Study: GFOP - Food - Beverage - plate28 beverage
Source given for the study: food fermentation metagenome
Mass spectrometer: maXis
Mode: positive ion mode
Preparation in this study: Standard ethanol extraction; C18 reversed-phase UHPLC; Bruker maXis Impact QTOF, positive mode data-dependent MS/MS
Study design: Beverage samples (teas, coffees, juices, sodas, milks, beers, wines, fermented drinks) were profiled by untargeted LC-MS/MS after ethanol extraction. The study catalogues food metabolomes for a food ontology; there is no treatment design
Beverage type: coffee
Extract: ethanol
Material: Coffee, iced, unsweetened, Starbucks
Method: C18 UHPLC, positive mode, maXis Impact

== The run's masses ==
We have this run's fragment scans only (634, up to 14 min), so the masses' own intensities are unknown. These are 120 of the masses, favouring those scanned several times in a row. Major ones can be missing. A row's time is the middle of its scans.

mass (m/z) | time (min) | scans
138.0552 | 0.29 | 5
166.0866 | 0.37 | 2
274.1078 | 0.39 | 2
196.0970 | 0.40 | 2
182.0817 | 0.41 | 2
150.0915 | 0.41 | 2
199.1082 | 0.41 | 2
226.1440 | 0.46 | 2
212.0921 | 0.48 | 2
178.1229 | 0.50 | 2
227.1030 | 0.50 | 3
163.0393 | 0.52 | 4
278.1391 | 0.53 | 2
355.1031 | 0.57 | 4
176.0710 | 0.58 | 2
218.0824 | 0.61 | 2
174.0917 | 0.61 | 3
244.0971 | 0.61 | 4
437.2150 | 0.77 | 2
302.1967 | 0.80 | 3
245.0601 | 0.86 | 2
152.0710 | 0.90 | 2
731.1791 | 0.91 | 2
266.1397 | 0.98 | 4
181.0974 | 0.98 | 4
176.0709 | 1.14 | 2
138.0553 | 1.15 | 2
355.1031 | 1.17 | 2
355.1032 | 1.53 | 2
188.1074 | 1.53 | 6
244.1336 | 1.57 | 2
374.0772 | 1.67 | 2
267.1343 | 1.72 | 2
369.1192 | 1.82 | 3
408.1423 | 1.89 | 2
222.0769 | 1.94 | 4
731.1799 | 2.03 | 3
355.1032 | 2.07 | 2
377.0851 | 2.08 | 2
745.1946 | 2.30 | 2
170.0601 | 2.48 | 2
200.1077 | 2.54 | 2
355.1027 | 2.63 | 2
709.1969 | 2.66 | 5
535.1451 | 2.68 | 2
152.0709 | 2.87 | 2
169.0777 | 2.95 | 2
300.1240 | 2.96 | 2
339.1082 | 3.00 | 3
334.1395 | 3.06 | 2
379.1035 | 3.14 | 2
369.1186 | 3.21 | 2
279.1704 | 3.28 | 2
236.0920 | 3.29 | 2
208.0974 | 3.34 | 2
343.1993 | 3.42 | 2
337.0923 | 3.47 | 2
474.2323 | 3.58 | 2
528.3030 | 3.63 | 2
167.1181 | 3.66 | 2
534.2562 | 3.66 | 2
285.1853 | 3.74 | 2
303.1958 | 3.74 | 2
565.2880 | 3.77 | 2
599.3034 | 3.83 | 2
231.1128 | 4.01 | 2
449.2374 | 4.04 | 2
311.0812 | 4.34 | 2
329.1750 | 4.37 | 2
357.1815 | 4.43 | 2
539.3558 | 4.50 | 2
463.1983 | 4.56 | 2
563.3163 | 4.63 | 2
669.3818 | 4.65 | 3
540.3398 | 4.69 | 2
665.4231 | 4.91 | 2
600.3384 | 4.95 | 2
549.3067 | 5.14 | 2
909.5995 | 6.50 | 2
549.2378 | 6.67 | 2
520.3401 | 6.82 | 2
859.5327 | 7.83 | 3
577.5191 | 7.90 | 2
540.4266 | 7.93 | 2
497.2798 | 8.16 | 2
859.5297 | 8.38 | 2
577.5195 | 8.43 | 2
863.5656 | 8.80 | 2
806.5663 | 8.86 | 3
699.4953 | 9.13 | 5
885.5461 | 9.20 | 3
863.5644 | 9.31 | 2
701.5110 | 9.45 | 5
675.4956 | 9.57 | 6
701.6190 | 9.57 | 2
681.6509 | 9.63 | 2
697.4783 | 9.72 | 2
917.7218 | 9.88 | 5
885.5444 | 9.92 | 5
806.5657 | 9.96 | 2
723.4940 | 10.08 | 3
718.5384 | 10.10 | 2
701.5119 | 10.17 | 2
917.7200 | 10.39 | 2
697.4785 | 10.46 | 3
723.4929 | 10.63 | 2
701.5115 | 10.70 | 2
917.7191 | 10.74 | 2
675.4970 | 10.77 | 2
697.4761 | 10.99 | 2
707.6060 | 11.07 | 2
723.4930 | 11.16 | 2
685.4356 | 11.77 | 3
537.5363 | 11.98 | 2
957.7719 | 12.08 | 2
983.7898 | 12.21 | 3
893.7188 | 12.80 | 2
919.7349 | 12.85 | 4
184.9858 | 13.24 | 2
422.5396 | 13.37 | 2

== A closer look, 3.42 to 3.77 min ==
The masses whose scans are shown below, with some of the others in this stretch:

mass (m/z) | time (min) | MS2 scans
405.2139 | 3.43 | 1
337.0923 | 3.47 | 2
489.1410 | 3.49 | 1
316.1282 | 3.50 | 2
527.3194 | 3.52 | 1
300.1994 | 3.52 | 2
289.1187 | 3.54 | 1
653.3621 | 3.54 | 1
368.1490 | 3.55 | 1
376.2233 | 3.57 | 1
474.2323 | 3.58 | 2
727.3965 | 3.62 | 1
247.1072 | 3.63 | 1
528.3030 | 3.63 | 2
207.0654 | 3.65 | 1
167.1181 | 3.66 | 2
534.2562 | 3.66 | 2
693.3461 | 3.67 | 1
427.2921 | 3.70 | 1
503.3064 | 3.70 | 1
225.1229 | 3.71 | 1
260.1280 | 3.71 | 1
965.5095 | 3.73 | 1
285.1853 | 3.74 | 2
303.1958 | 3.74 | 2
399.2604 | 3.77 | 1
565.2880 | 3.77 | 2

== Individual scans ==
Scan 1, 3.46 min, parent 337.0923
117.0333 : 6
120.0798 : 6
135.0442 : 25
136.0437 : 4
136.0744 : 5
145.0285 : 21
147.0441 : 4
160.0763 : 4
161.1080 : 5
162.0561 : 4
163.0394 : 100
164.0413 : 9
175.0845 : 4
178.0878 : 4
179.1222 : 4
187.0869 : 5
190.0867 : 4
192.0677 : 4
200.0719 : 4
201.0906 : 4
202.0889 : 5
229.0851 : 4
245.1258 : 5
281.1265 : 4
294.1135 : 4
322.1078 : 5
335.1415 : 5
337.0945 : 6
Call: C16H17O8+; most likely C16H16O8 as [M+H]+. No structure assigned. Class: Cinnamic acids and derivatives.
Peak assignments: 117.0333 C8H5O+ | 135.0442 C8H7O2+ | 145.0285 C9H5O2+ | 147.0441 C9H7O2+ | 163.0394 C9H7O3+ | 201.0906 C13H13O2+ | 337.0945 C16H17O8+ (precursor)
Chance of each structure: Chlorogenic Acid, O=C(C=Cc1ccc(O)c(O)c1)OC1CC(O)(C(=O)O)CC(O)C1O as [M+H-H2O]+, p=0.10 | O=C(C=Cc1ccc(O)c(O)c1)OC1CC(O)(C(=O)O)C=CC1O as [M+H]+, p=0.03 | not listed, p=0.87

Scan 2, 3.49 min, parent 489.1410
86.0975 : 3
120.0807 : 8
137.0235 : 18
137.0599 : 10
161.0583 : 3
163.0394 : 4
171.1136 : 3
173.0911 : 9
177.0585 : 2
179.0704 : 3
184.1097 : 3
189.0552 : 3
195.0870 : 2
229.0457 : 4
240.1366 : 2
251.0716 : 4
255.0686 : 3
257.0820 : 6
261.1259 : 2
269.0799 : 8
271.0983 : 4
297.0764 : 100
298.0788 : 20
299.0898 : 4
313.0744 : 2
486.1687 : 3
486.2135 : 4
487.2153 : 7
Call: Tentative composition C24H25O11+.
Peak assignments: 137.0235 C7H5O3+ | 137.0599 C8H9O2+ | 251.0716 C16H11O3+ | 257.0820 C15H13O4+ | 269.0799 C16H13O4+ | 297.0764 C17H13O5+

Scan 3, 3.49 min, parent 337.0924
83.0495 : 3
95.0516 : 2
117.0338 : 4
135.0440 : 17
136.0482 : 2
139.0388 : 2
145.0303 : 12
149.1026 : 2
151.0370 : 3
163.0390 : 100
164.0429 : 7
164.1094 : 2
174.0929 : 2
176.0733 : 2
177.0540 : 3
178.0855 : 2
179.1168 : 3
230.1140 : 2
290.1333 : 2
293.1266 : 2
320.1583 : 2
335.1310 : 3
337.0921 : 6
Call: The ion is C16H17O8+. This scan alone may not settle the call.
Peak assignments: 117.0338 C8H5O+ | 135.0440 C8H7O2+ | 163.0390 C9H7O3+ | 337.0921 C16H17O8+ (precursor)
Chance of each structure: Chlorogenic Acid, O=C(C=Cc1ccc(O)c(O)c1)OC1CC(O)(C(=O)O)CC(O)C1O as [M+H-H2O]+, p=0.09 | O=C(C=Cc1ccc(O)c(O)c1)OC1CC(O)(C(=O)O)C=CC1O as [M+H]+, p=0.03 | not listed, p=0.88

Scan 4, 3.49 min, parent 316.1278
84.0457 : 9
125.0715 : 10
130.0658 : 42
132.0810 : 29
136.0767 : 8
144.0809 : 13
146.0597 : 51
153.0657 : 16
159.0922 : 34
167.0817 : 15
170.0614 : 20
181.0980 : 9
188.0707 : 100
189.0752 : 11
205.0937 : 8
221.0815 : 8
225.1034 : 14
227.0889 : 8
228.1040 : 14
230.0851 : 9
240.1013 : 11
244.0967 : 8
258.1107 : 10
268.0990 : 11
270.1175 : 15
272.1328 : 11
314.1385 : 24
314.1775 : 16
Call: Small ions: 167.0817 C8H11N2O2+, 159.0922 C10H11N2+, 144.0809 C10H10N+, 132.0810 C9H10N+, 130.0658 C9H8N+, 125.0715 C6H9N2O+.

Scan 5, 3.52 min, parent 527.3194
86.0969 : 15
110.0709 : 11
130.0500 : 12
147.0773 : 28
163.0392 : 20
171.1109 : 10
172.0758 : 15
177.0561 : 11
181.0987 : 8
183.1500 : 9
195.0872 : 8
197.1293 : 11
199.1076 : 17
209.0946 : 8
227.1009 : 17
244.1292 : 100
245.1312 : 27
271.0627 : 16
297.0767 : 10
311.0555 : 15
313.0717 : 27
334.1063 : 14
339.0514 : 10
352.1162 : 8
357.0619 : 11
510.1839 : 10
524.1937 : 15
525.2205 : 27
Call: Tentative composition C24H43N6O7+.
Peak assignments: 86.0969 C5H12N+ | 110.0709 C5H8N3+ | 130.0500 C5H8NO3+ | 147.0773 C5H11N2O3+ | 163.0392 C9H7O3+ | 172.0758 C11H10NO+ | 183.1500 C10H19N2O+ | 197.1293 C10H17N2O2+ | 199.1076 C9H15N2O3+ | 244.1292 C10H18N3O4+

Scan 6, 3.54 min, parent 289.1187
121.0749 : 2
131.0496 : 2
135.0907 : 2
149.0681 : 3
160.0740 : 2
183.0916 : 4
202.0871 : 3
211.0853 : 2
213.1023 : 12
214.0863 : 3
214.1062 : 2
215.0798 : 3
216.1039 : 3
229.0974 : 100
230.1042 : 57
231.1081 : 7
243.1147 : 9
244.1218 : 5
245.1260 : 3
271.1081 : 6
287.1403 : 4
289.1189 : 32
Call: C15H17N2O4+; most likely C15H16N2O4 as [M+H]+. No structure assigned.
Peak assignments: 213.1023 C13H13N2O+ loss of C2H4O3 | 229.0974 C13H13N2O2+ loss of C2H4O2 | 230.1042 C13H14N2O2+• | 271.1081 C15H15N2O3+ loss of H2O | 289.1189 C15H17N2O4+ (precursor)

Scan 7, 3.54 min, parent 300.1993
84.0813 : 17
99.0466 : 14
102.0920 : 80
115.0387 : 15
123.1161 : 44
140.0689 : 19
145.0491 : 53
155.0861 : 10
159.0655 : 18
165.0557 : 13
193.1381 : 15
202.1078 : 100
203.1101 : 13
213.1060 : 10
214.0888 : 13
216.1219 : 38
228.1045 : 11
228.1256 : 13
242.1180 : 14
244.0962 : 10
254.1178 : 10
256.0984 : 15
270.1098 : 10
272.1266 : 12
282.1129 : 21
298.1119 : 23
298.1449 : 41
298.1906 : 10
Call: Small ions: 102.0920 C5H12NO+, 84.0813 C5H10N+.

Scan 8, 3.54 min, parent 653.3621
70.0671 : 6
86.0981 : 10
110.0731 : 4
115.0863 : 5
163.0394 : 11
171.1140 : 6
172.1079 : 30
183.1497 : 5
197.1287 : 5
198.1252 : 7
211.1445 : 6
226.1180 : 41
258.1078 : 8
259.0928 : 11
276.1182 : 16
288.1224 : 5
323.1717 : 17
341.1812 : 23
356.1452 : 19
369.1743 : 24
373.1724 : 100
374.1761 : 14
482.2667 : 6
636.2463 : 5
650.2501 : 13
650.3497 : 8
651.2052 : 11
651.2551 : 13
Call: Small ions: 172.1079 C7H14N3O2+, 115.0863 C5H11N2O+.

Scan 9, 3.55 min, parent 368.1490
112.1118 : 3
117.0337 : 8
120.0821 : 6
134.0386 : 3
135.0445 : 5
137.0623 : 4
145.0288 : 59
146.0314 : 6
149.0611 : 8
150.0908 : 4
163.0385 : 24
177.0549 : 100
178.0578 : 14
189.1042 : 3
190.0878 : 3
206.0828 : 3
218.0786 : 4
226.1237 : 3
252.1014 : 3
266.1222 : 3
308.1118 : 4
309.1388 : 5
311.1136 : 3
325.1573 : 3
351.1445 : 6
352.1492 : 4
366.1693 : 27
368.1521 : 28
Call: Tentative composition C21H22NO5+.
Peak assignments: 117.0337 C8H5O+ | 135.0445 C8H7O2+ | 145.0288 C9H5O2+ | 150.0908 C9H12NO+ | 163.0385 C9H7O3+ | 177.0549 C10H9O3+ | 368.1521 C21H22NO5+ (precursor)

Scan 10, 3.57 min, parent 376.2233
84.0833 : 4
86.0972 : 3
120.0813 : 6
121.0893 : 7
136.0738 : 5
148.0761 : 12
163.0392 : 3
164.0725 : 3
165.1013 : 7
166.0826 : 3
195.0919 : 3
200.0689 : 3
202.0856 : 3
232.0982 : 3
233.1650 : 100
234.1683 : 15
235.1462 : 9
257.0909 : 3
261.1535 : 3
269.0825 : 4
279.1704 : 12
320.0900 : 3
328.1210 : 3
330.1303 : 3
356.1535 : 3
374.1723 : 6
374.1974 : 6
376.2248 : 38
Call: Small ions: 120.0813 C8H10N+. Tentative formulas, best first: C20H30N3O4+, score 0.21.

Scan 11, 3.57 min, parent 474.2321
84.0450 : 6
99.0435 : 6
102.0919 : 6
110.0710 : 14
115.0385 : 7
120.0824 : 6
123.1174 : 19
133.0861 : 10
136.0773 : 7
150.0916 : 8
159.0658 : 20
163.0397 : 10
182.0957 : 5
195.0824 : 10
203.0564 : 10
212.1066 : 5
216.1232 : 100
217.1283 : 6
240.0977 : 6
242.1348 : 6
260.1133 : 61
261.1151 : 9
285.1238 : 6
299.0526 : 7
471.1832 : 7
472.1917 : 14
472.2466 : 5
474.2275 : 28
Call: Small ions: 150.0916 C9H12NO+, 133.0861 C6H13O3+, 123.1174 C9H15+, 115.0385 C5H7O3+, 110.0710 C5H8N3+, 102.0919 C5H12NO+, 84.0450 C4H6NO+.

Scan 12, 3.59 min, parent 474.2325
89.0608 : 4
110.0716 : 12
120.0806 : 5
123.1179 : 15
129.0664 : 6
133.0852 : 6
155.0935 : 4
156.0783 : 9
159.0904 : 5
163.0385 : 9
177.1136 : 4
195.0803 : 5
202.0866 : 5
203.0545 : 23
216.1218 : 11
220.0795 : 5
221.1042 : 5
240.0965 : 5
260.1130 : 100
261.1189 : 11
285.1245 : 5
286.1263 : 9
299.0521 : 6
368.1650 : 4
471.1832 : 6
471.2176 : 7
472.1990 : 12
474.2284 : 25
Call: Small ions: 129.0664 C5H9N2O2+, 120.0806 C8H10N+.

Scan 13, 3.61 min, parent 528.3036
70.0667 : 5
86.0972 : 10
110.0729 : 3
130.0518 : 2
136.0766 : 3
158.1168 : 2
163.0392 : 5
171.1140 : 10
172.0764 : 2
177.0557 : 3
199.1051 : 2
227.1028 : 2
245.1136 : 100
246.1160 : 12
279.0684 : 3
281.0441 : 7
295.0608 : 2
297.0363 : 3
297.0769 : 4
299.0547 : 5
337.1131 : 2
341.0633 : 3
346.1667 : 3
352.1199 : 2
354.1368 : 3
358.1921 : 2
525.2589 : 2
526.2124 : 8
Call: Tentative composition C24H42N5O8+.
Peak assignments: 86.0972 C5H12N+ | 163.0392 C9H7O3+ | 245.1136 C10H17N2O5+ | 281.0441 C16H9O5+
Chance of each structure for C24H41N5O8 [M+H]+: CCC(C)C(NC(=O)CNC(=O)C(N)CC(C)C)C(=O)N1CCCC1C(=O)NC(CCC(=O)O)C(=O)O, p=0.18 | CC(C)CC(NC(=O)C(NC(=O)C(C)N)C(C)C)C(=O)N1CCCC1C(=O)NC(CCC(=O)O)C(=O)O (in silico), p=0.05 | CC(=O)NC(CCCCN)C(=O)NC(CC(C)C)C(=O)N1CCCC1C(=O)NC(CCC(=O)O)C(=O)O (in silico), p=0.03 | not listed, p=0.74

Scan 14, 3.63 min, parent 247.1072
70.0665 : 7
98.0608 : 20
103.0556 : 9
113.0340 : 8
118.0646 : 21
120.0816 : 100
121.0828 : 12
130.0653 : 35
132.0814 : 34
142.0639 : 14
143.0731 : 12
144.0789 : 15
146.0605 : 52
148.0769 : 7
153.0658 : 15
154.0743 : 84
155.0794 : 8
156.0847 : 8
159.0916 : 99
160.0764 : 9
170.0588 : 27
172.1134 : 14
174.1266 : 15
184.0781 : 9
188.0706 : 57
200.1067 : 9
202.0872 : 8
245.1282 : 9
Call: Best structure, with high confidence: N-Acetyltryptophan, CC(=O)NC(Cc1c[nH]c2ccccc12)C(=O)O (C13H14N2O3, [M+H]+). Class: Carboxylic acids and derivatives.
Peak assignments: 98.0608 C5H8NO+ | 113.0340 C4H5N2O2+ | 118.0646 C8H8N+ (*c1c[nH]c2ccccc12) | 120.0816 C8H10N+ | 130.0653 C9H8N+ indolylmethyl (quinolinium) | 132.0814 C9H10N+ (*Cc1c[nH]c2ccccc12) | 143.0731 C10H9N+• | 146.0605 C9H8NO+ | 153.0658 C7H9N2O2+ loss of C6H6O | 154.0743 C7H10N2O2+• | 159.0916 C10H11N2+ tryptophan immonium | 160.0764 C10H10NO+ loss of C3H5NO2 | 188.0706 C11H10NO2+ (*C(Cc1c[nH]c2ccccc12)C(=O)O) | 202.0872 C12H12NO2+ loss of CH3NO
Chance of each structure for C13H14N2O3 [M+H]+: N-Acetyltryptophan, CC(=O)NC(Cc1c[nH]c2ccccc12)C(=O)O, p=0.94 | not listed, p=0.06

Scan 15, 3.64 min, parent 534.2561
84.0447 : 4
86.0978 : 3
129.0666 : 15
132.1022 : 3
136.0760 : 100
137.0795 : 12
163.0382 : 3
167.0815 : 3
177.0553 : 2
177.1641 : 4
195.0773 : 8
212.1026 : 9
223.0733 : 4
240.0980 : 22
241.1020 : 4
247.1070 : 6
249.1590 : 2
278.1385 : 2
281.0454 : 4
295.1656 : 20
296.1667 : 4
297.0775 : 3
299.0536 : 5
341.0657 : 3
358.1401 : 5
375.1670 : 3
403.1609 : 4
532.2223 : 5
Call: C25H36N5O8+; most likely C25H35N5O8 as [M+H]+. No structure assigned. Class: Polypeptides.
Peak assignments: 129.0666 C5H9N2O2+ | 136.0760 C8H10NO+ | 177.1641 C13H21+ | 195.0773 C9H11N2O3+ | 212.1026 C9H14N3O3+ | 240.0980 C10H14N3O4+ | 295.1656 C15H23N2O4+ | 358.1401 C18H20N3O5+ | 403.1609 C19H23N4O6+
Chance of each structure for C25H35N5O8 [M+H]+: CC(C)CC(NC(=O)C(Cc1ccc(O)cc1)NC(=O)C(CCC(N)=O)NC(=O)C1CCC(=O)N1)C(=O)O (in silico), p=0.08 | CCC(C)C(NC(=O)C(Cc1ccc(O)cc1)NC(=O)C(CCC(N)=O)NC(=O)C1CCC(=O)N1)C(=O)O (in silico), p=0.04 | not listed, p=0.88

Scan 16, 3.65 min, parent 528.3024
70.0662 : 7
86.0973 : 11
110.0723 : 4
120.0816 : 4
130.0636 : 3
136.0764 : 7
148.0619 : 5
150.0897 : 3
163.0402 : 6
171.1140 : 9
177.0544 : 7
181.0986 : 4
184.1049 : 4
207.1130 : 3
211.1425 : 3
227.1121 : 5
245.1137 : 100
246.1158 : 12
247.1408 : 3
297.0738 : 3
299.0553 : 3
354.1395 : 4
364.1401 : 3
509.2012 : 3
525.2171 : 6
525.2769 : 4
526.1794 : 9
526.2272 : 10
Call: Tentative composition C24H42N5O8+. This scan alone may not settle the call.
Peak assignments: 70.0662 C4H8N+ | 86.0973 C5H12N+ | 136.0764 C8H10NO+ | 148.0619 C6H6N5+ | 171.1140 C8H15N2O2+ | 177.0544 C10H9O3+ | 227.1121 C8H19O7+ | 245.1137 C10H17N2O5+
Chance of each structure for C24H41N5O8 [M+H]+: CCC(C)C(NC(=O)CNC(=O)C(N)CC(C)C)C(=O)N1CCCC1C(=O)NC(CCC(=O)O)C(=O)O, p=0.13 | CC(C)CC(NC(=O)C(NC(=O)C(C)N)C(C)C)C(=O)N1CCCC1C(=O)NC(CCC(=O)O)C(=O)O (in silico), p=0.04 | not listed, p=0.83

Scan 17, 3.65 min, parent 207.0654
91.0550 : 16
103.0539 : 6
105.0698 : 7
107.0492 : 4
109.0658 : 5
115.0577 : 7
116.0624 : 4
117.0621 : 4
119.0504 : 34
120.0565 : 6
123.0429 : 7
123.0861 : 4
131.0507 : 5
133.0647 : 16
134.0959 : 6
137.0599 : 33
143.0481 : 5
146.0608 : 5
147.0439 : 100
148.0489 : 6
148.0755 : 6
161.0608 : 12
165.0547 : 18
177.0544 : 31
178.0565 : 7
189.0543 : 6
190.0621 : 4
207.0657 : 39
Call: The ion is C11H11O4+.
Peak assignments: 91.0550 C7H7+ | 103.0539 C8H7+ | 105.0698 C8H9+ | 109.0658 C7H9O+ loss of C4H2O3 | 133.0647 C9H9O+ loss of C2H2O3 | 137.0599 C8H9O2+ loss of C3H2O2 | 147.0439 C9H7O2+ loss of C2H4O2 | 161.0608 C10H9O2+ loss of CH2O2 | 165.0547 C9H9O3+ loss of C2H2O | 177.0544 C10H9O3+ loss of CH2O | 189.0543 C11H9O3+ loss of H2O | 207.0657 C11H11O4+ (precursor)

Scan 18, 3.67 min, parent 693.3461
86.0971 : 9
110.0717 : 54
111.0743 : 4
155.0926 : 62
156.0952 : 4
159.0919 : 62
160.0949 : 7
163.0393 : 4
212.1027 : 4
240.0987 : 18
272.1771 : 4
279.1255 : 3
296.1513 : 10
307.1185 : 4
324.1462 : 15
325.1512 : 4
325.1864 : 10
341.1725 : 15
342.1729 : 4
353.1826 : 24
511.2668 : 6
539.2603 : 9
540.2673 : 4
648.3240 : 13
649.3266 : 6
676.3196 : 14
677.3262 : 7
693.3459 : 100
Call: C33H45N10O7+; most likely C33H44N10O7 as [M+H]+. No structure assigned.
Peak assignments: 86.0971 C5H12N+ | 110.0717 C5H8N3+ | 155.0926 C6H11N4O+ | 159.0919 C10H11N2+ | 163.0393 C9H7O3+ | 212.1027 C9H14N3O3+ | 272.1771 C16H22N3O+ | 296.1513 C16H18N5O+ | 324.1462 C17H18N5O2+ | 325.1864 C15H25N4O4+ | 540.2673 C25H34N9O5+ | 648.3240 C32H42N9O6+ loss of CH3NO | 676.3196 C33H42N9O7+ loss of NH3 | 677.3262 C33H43N9O7+• | 693.3459 C33H45N10O7+ (precursor)

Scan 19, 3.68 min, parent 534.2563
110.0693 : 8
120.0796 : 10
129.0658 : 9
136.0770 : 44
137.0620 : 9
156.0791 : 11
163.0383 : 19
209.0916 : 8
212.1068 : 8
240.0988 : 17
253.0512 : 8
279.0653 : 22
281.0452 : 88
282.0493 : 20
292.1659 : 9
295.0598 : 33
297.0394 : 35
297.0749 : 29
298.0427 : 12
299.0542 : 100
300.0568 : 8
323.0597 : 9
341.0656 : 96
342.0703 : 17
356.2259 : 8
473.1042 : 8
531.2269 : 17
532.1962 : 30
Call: The ion is C25H36N5O8+. This scan alone may not settle the call.

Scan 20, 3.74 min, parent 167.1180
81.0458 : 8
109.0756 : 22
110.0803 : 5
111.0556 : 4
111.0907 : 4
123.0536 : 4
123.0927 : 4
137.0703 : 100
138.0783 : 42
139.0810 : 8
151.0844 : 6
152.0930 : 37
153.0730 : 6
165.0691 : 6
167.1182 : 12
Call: C9H15N2O+; most likely C9H14N2O as [M+H]+. No structure assigned. Class: Diazines. This scan alone may not settle the call.
Peak assignments: 81.0458 C4H5N2+ loss of C5H10O | 109.0756 C6H9N2+ loss of C3H6O | 111.0556 C5H7N2O+ loss of C4H8 | 123.0927 C7H11N2+ loss of C2H4O | 137.0703 C7H9N2O+ loss of C2H6 | 138.0783 C7H10N2O+• | 167.1182 C9H15N2O+ (precursor)
Chance of each structure for C9H14N2O [M+H]+: 3-Isobutyl-2-methoxypyrazine, COc1nccnc1CC(C)C, p=0.38 | 5-methyl-3-(2-methylpropyl)-1H-pyrazin-2-one, Cc1c[nH]c(=O)c(CC(C)C)n1, p=0.07 | 1-methyl-3-(2-methylpropyl)pyrazin-2-one, CC(C)Cc1nccn(C)c1=O, p=0.04 | Cc1cnc(CC(C)C)c(=O)[nH]1 (in silico), p=0.03 | Cc1ncc(CC(C)C)nc1O (in silico), p=0.03 | not listed, p=0.45

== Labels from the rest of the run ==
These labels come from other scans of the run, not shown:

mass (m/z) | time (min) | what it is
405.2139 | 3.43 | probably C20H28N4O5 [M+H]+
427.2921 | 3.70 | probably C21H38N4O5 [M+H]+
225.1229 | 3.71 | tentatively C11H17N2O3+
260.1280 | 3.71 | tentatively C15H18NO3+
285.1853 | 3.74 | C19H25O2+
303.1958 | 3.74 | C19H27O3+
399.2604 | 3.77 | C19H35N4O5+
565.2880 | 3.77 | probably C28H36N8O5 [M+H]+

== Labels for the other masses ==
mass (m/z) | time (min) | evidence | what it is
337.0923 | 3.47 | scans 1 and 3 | probably C16H16O8 [M+H]+
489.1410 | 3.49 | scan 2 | tentatively C24H25O11+
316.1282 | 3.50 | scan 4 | no label
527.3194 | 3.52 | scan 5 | tentatively C24H43N6O7+
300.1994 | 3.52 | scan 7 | no label
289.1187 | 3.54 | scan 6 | probably C15H16N2O4 [M+H]+
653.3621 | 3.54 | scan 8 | no label
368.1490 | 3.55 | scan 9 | tentatively C21H22NO5+
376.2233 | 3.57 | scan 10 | no label
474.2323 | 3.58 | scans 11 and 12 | no label
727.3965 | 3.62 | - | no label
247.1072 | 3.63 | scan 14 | N-Acetyltryptophan, C13H14N2O3 [M+H]+
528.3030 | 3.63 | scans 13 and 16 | tentatively C24H42N5O8+
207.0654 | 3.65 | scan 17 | C11H11O4+
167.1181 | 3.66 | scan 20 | probably C9H14N2O [M+H]+
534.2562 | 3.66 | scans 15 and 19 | probably C25H35N5O8 [M+H]+
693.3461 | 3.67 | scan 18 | probably C33H44N10O7 [M+H]+
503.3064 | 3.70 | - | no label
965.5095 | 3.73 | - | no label